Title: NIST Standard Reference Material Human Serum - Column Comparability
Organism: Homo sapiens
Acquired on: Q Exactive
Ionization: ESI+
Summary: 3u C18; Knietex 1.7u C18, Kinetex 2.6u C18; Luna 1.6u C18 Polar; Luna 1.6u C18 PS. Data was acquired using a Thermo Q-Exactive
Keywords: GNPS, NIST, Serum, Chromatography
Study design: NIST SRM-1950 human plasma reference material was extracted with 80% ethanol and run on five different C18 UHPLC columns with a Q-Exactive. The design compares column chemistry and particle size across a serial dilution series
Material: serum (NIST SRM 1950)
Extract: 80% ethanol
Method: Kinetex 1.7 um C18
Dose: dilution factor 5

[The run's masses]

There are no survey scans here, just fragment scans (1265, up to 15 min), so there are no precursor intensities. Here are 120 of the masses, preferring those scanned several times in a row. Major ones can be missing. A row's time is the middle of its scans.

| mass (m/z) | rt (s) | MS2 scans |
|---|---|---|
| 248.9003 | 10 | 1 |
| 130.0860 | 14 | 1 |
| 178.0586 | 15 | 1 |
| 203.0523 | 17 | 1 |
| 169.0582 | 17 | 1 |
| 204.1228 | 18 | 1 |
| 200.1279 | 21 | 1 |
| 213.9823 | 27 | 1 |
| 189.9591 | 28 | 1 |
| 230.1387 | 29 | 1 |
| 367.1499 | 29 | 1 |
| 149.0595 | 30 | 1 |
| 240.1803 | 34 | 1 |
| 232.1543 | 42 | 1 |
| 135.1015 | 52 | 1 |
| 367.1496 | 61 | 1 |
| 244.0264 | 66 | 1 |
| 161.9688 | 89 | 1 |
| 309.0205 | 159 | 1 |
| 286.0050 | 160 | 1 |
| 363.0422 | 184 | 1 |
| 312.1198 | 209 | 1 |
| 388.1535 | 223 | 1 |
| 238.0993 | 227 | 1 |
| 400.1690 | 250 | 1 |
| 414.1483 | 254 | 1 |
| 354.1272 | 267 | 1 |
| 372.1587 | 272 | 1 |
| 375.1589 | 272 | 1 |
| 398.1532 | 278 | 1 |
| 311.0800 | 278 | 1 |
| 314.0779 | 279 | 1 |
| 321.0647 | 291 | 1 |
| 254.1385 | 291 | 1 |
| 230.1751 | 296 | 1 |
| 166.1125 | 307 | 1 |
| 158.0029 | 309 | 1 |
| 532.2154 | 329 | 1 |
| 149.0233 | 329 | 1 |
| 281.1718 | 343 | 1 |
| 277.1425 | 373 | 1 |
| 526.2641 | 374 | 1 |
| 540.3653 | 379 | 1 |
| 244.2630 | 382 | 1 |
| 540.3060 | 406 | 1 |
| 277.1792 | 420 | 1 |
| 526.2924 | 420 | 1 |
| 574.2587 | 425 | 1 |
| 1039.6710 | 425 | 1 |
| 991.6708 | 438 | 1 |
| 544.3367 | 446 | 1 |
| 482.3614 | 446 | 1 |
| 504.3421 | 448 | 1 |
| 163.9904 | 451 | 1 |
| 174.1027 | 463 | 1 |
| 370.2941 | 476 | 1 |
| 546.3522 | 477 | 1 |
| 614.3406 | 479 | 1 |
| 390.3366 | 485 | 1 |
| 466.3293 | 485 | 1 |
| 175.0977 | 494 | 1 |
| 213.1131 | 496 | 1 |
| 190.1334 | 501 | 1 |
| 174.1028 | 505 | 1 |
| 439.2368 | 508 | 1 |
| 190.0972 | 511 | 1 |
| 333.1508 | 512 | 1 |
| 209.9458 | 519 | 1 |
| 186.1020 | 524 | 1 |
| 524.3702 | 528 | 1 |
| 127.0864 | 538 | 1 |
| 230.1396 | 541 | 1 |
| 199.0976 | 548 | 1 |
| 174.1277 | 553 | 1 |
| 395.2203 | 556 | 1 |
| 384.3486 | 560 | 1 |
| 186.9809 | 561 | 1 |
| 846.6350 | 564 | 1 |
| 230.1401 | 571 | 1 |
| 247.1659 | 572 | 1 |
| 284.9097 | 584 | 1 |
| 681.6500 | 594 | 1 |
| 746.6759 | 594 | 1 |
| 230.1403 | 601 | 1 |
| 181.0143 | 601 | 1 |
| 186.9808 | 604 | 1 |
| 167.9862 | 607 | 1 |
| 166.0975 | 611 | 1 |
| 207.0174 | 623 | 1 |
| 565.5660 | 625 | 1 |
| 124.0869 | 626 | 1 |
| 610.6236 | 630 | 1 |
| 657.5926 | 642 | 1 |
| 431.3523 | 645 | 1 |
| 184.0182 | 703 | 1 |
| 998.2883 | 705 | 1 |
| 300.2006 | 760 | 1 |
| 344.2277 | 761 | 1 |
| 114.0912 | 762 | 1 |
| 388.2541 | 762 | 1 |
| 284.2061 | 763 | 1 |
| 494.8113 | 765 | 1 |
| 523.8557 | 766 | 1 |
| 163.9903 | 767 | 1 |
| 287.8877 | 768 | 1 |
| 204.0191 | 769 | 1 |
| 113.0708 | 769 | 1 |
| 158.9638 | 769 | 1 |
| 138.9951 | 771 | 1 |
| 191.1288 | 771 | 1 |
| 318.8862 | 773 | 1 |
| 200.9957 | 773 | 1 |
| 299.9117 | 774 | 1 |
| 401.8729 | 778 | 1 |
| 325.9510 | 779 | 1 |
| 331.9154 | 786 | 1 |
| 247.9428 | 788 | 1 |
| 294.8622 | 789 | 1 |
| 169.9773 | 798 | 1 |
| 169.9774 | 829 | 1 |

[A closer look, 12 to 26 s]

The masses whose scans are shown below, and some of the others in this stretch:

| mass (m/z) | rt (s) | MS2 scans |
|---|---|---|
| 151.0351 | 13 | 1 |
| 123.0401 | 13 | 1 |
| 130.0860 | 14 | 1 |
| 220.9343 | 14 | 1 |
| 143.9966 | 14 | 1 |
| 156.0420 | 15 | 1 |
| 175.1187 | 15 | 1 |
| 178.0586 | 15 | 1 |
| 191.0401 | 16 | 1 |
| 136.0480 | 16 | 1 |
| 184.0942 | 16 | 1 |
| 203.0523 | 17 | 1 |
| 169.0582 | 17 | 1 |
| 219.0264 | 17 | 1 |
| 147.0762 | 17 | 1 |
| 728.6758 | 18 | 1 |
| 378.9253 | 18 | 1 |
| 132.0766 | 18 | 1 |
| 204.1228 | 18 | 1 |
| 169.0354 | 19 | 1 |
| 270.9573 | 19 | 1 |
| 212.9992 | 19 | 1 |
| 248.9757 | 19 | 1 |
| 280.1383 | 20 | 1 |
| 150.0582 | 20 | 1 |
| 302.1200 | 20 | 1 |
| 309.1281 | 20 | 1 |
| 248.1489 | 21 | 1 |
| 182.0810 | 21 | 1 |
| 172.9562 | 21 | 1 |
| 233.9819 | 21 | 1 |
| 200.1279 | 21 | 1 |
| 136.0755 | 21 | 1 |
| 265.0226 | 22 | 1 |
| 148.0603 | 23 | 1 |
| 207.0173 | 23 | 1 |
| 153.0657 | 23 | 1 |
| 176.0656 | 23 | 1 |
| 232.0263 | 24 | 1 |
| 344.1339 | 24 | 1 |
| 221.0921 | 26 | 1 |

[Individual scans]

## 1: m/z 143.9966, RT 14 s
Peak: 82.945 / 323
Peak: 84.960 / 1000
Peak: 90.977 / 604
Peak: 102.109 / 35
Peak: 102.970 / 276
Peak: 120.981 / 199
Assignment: Likely inorganic or metal-containing ion. Confidence 0.65.

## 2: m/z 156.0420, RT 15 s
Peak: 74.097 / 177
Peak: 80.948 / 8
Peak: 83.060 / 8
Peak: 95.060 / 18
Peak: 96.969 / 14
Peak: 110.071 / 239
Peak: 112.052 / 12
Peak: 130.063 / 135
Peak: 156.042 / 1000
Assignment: Likely inorganic or metal-containing ion. This scan alone may not settle the call. Confidence 0.78.

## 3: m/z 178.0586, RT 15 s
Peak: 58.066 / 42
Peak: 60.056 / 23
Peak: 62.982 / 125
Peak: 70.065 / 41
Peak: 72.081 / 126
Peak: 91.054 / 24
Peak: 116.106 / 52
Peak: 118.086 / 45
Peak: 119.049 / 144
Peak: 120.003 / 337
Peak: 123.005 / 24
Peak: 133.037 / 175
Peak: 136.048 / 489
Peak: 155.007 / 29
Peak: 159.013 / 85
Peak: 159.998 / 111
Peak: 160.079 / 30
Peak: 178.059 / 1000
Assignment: Tentatively histidine, NC(Cc1c[nH]cn1)C(=O)O (C6H9N3O2, [M+Na]+).

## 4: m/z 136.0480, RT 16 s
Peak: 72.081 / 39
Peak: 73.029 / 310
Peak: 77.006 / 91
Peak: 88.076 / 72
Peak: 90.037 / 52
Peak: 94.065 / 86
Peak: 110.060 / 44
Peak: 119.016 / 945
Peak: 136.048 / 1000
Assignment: Ion formula probably C4H7N3NaO+. Possibly formed in the source. Some main peaks are unassigned, so the spectrum may be mixed.

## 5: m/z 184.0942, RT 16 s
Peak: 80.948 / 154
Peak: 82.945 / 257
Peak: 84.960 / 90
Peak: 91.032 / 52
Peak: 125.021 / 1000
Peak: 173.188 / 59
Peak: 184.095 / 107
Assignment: Ion formula probably C7H15NNaO3+. Confidence 0.68.
Peaks:
- 125.021 C4H6NaO3+ (C3H9N lost)
- 184.095 C7H15NNaO3+ (precursor)

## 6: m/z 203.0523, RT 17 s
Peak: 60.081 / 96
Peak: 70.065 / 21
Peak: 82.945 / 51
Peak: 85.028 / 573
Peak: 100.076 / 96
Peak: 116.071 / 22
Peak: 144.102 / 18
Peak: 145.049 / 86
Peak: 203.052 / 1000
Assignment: Ion formula probably C6H12NaO6+. Confidence 0.52.
Peaks:
- 85.028 C4H5O2+
- 145.049 C6H9O4+
- 203.052 C6H12NaO6+ (precursor)

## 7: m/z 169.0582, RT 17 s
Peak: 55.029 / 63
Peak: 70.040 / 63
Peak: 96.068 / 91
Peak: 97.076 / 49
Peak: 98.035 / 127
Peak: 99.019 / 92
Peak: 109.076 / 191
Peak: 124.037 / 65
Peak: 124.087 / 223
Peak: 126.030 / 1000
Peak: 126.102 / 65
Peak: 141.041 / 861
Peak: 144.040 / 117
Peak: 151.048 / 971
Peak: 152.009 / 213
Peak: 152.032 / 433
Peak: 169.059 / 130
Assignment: Likely Glutamine, NC(=O)CCC(N)C(=O)O (C5H10N2O3, [M+Na]+). Confidence 0.83. Class: Carboxylic acids and derivatives.
Peaks:
- 55.029 C2H3N2+
- 99.019 C3H3N2O2+
- 124.037 C4H7NNaO2+ (CH3NO lost)
- 151.048 C5H8N2NaO2+ (H2O lost)
- 152.032 C5H7NNaO3+ (NH3 lost)
- 169.059 C5H10N2NaO3+ (precursor)
Ranked candidates for C5H10N2O3 [M+Na]+:
- Glutamine, NC(=O)CCC(N)C(=O)O (83%)
- something else (17%)

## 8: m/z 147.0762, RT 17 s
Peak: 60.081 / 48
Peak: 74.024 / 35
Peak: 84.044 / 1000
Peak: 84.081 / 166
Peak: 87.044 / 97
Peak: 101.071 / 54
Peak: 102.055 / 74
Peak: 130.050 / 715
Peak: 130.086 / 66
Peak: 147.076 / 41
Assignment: Appears at about the same time as scan 7, and the two masses fit one molecule, C5H10N2O3, as [M+Na]+ there and [M+H]+ here. C5H10N2O3, seen as [M+H]+. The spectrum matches Glutamine, N=C(O)CCC(N)C(=O)O (MSI level 2).
Peaks:
- 84.044 C4H6NO+ (CH5NO2 lost)
- 101.071 C4H9N2O+ (CH2O2 lost)
- 102.055 C4H8NO2+ (CH3NO lost)
- 130.050 C5H8NO3+ (NH3 lost)
- 147.076 C5H11N2O3+ (precursor)

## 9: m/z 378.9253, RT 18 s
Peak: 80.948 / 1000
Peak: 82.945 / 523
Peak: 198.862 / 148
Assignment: Likely inorganic or metal-containing ion. Confidence 0.80.

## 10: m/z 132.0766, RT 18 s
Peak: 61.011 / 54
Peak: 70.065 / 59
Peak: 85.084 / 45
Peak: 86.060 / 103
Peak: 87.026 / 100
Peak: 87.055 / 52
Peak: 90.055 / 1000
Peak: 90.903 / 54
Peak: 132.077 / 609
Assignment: Likely Creatine, CN(CC(=O)O)C(=N)N (C4H9N3O2, [M+H]+). Confidence 0.86. Class: Carboxylic acids and derivatives.
Peaks:
- 87.055 C3H7N2O+ (CH3NO lost)
- 90.055 C3H8NO2+ (CH2N2 lost)
- 132.077 C4H10N3O2+ (precursor)
Ranked candidates for C4H9N3O2 [M+H]+:
- Creatine, CN(CC(=O)O)C(=N)N (86%)
- something else (14%)

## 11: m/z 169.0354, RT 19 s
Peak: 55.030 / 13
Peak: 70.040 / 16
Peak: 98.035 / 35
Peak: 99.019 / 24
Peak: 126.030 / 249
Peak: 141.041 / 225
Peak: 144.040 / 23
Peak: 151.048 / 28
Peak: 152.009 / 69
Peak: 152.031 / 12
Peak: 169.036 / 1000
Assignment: [M+H]+, C5H4N4O3, [nH]1c(=O)[nH]c2[nH]c(=O)[nH]c2c1=O, Uric acid [level 2] Isomers are not excluded.
Peaks:
- 98.035 C3H4N3O+ (C2HNO2 lost)
- 99.019 C3H3N2O2+ (C2H2N2O lost)
- 126.030 C4H4N3O2+ (HNCO lost)
- 141.041 C4H5N4O2+ (CO lost)
- 169.036 C5H5N4O3+ (precursor)

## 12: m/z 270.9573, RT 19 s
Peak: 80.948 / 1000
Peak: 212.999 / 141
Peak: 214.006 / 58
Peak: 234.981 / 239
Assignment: Likely inorganic or metal-containing ion. Confidence 0.80.

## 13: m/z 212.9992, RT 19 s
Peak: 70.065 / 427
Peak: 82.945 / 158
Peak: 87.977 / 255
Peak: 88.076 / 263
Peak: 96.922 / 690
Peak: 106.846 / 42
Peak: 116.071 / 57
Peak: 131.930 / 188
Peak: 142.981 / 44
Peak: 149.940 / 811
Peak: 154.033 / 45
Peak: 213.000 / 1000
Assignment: Appears at about the same time as scan 11, and the two masses fit one molecule, C5H4N4O3, as [M+H]+ there and [M+2Na-H]+ here. Going by this scan only: Likely inorganic or metal-containing ion. Confidence 0.80.

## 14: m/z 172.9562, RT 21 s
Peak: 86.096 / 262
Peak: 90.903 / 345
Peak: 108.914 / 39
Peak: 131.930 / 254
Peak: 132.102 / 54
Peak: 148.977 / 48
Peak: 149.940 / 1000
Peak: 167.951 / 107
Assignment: Likely inorganic or metal-containing ion. Confidence 0.80.

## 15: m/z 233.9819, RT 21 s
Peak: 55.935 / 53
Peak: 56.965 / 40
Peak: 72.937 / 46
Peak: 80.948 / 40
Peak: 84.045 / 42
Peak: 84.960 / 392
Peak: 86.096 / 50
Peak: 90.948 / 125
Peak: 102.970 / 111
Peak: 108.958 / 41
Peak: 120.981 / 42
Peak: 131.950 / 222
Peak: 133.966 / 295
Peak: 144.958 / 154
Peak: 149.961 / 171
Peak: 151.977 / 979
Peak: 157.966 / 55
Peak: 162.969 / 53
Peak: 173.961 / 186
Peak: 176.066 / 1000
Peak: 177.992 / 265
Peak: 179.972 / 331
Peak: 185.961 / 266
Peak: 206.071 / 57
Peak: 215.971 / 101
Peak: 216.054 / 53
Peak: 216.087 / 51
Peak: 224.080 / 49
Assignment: Likely inorganic or metal-containing ion. Confidence 0.80.

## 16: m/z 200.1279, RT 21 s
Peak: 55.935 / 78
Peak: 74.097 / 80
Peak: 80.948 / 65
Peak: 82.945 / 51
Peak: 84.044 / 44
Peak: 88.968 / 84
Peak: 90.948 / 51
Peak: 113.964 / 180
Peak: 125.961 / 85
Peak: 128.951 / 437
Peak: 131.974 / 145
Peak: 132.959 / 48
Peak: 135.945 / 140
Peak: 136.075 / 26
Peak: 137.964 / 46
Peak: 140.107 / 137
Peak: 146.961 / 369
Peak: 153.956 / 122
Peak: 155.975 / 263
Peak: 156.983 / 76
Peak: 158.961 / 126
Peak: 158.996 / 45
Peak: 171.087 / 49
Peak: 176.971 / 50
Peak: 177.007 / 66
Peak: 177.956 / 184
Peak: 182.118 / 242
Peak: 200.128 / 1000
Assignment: Composition C10H18NO3+; not identified further. This scan alone may not settle the call. Some main peaks are unassigned, so the spectrum may be mixed.

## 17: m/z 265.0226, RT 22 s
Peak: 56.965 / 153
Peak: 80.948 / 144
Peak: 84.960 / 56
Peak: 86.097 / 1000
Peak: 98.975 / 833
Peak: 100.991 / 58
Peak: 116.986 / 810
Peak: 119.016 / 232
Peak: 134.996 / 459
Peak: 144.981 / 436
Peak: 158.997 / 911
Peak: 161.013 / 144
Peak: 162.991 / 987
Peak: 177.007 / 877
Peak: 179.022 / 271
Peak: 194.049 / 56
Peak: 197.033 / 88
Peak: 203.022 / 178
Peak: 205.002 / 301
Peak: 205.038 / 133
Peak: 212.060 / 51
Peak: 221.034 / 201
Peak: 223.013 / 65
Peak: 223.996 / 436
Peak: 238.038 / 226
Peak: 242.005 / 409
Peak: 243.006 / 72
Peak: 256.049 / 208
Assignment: Likely calcium adduct ion: CaC7H13O8+. Confidence 0.51.

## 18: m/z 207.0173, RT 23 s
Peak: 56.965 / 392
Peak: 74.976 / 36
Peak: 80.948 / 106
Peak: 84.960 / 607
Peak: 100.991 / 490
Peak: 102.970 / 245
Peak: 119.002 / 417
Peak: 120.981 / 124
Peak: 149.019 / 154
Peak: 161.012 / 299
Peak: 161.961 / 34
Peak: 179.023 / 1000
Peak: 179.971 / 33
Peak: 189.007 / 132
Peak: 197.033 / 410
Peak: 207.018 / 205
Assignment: Likely calcium adduct ion: CaC5H11O6+. Confidence 0.85.

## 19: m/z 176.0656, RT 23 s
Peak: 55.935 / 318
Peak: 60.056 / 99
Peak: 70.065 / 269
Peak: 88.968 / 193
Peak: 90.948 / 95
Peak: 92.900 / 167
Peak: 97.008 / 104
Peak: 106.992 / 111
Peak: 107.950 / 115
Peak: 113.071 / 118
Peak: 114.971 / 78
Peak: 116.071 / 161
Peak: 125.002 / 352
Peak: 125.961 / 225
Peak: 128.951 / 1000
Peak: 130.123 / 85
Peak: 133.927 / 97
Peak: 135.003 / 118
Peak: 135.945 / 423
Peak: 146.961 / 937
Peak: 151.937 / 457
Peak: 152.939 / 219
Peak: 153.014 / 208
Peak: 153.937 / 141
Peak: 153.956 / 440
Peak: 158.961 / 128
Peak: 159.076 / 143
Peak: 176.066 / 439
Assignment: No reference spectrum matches. No formula scored well.

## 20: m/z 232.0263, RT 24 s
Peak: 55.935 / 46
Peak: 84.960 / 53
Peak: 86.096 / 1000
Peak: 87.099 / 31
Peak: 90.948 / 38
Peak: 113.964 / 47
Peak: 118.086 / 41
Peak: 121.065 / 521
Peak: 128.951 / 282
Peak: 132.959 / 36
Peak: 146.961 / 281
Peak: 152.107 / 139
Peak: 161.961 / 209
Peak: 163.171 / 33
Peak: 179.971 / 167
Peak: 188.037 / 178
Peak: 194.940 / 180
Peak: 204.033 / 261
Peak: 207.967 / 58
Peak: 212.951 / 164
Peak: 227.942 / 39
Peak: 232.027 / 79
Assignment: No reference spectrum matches. No formula scored well. Neutral losses: CO2 to 188.037.

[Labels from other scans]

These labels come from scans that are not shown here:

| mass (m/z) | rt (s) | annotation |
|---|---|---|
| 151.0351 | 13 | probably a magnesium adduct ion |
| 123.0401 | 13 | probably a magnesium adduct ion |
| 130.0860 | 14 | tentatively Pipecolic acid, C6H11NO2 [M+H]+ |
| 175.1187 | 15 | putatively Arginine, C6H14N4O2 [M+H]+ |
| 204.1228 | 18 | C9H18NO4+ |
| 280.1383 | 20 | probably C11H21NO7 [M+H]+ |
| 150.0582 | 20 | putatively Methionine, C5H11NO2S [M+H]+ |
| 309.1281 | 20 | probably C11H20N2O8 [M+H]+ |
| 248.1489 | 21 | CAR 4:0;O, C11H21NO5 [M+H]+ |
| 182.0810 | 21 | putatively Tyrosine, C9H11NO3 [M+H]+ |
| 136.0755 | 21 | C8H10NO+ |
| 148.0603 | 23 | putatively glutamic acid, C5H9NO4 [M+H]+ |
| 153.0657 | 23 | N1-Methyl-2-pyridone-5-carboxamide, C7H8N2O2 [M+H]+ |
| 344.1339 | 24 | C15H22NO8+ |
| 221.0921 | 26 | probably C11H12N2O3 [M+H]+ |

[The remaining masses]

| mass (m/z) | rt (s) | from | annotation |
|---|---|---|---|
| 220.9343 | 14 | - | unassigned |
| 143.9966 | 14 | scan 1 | probably an inorganic or metal-containing ion |
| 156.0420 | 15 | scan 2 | probably an inorganic or metal-containing ion |
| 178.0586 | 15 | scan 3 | tentatively histidine, C6H9N3O2 [M+Na]+ |
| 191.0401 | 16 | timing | probably [M+2Na-H]+ of the molecule that gives 147.0762 (putatively Glutamine) |
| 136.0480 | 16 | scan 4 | tentatively C4H7N3NaO+ (the spectrum may be mixed) |
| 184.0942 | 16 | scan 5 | tentatively C7H15NNaO3+ |
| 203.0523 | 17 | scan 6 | tentatively C6H12NaO6+ |
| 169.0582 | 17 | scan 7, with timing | probably [M+Na]+ of the molecule that gives 147.0762 (putatively Glutamine) |
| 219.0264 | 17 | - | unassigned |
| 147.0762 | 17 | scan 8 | putatively Glutamine, C5H10N2O3 [M+H]+ |
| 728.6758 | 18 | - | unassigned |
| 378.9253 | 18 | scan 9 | probably an inorganic or metal-containing ion |
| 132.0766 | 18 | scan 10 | likely Creatine, C4H9N3O2 [M+H]+ |
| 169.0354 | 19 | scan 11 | putatively Uric acid, C5H4N4O3 [M+H]+ |
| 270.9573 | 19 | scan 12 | probably an inorganic or metal-containing ion |
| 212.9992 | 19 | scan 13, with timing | probably [M+2Na-H]+ of the molecule that gives 169.0354 (putatively Uric acid) |
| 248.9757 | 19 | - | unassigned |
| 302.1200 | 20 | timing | probably [M+Na]+ of the molecule that gives 280.1383 (C11H21NO7) |
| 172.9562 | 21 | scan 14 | probably an inorganic or metal-containing ion |
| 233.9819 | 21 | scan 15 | probably an inorganic or metal-containing ion |
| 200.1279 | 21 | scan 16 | probably C10H18NO3+ (the spectrum may be mixed) |
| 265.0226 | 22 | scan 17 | probably a calcium adduct ion |
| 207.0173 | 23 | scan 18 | probably a calcium adduct ion |
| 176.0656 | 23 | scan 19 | unassigned |
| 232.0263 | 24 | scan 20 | unassigned |

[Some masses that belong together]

- At 17 s, 3 masses probably come from one molecule, putatively Glutamine (C5H10N2O3): 147.0762 [M+H]+, 169.0582 [M+Na]+ and 191.0401 [M+2Na-H]+.
- At 19 s, 2 masses probably come from one molecule, putatively Uric acid (C5H4N4O3): 169.0354 [M+H]+ and 212.9992 [M+2Na-H]+.
- At 20 s, 2 masses probably come from one molecule, C11H21NO7: 280.1383 [M+H]+ and 302.1200 [M+Na]+.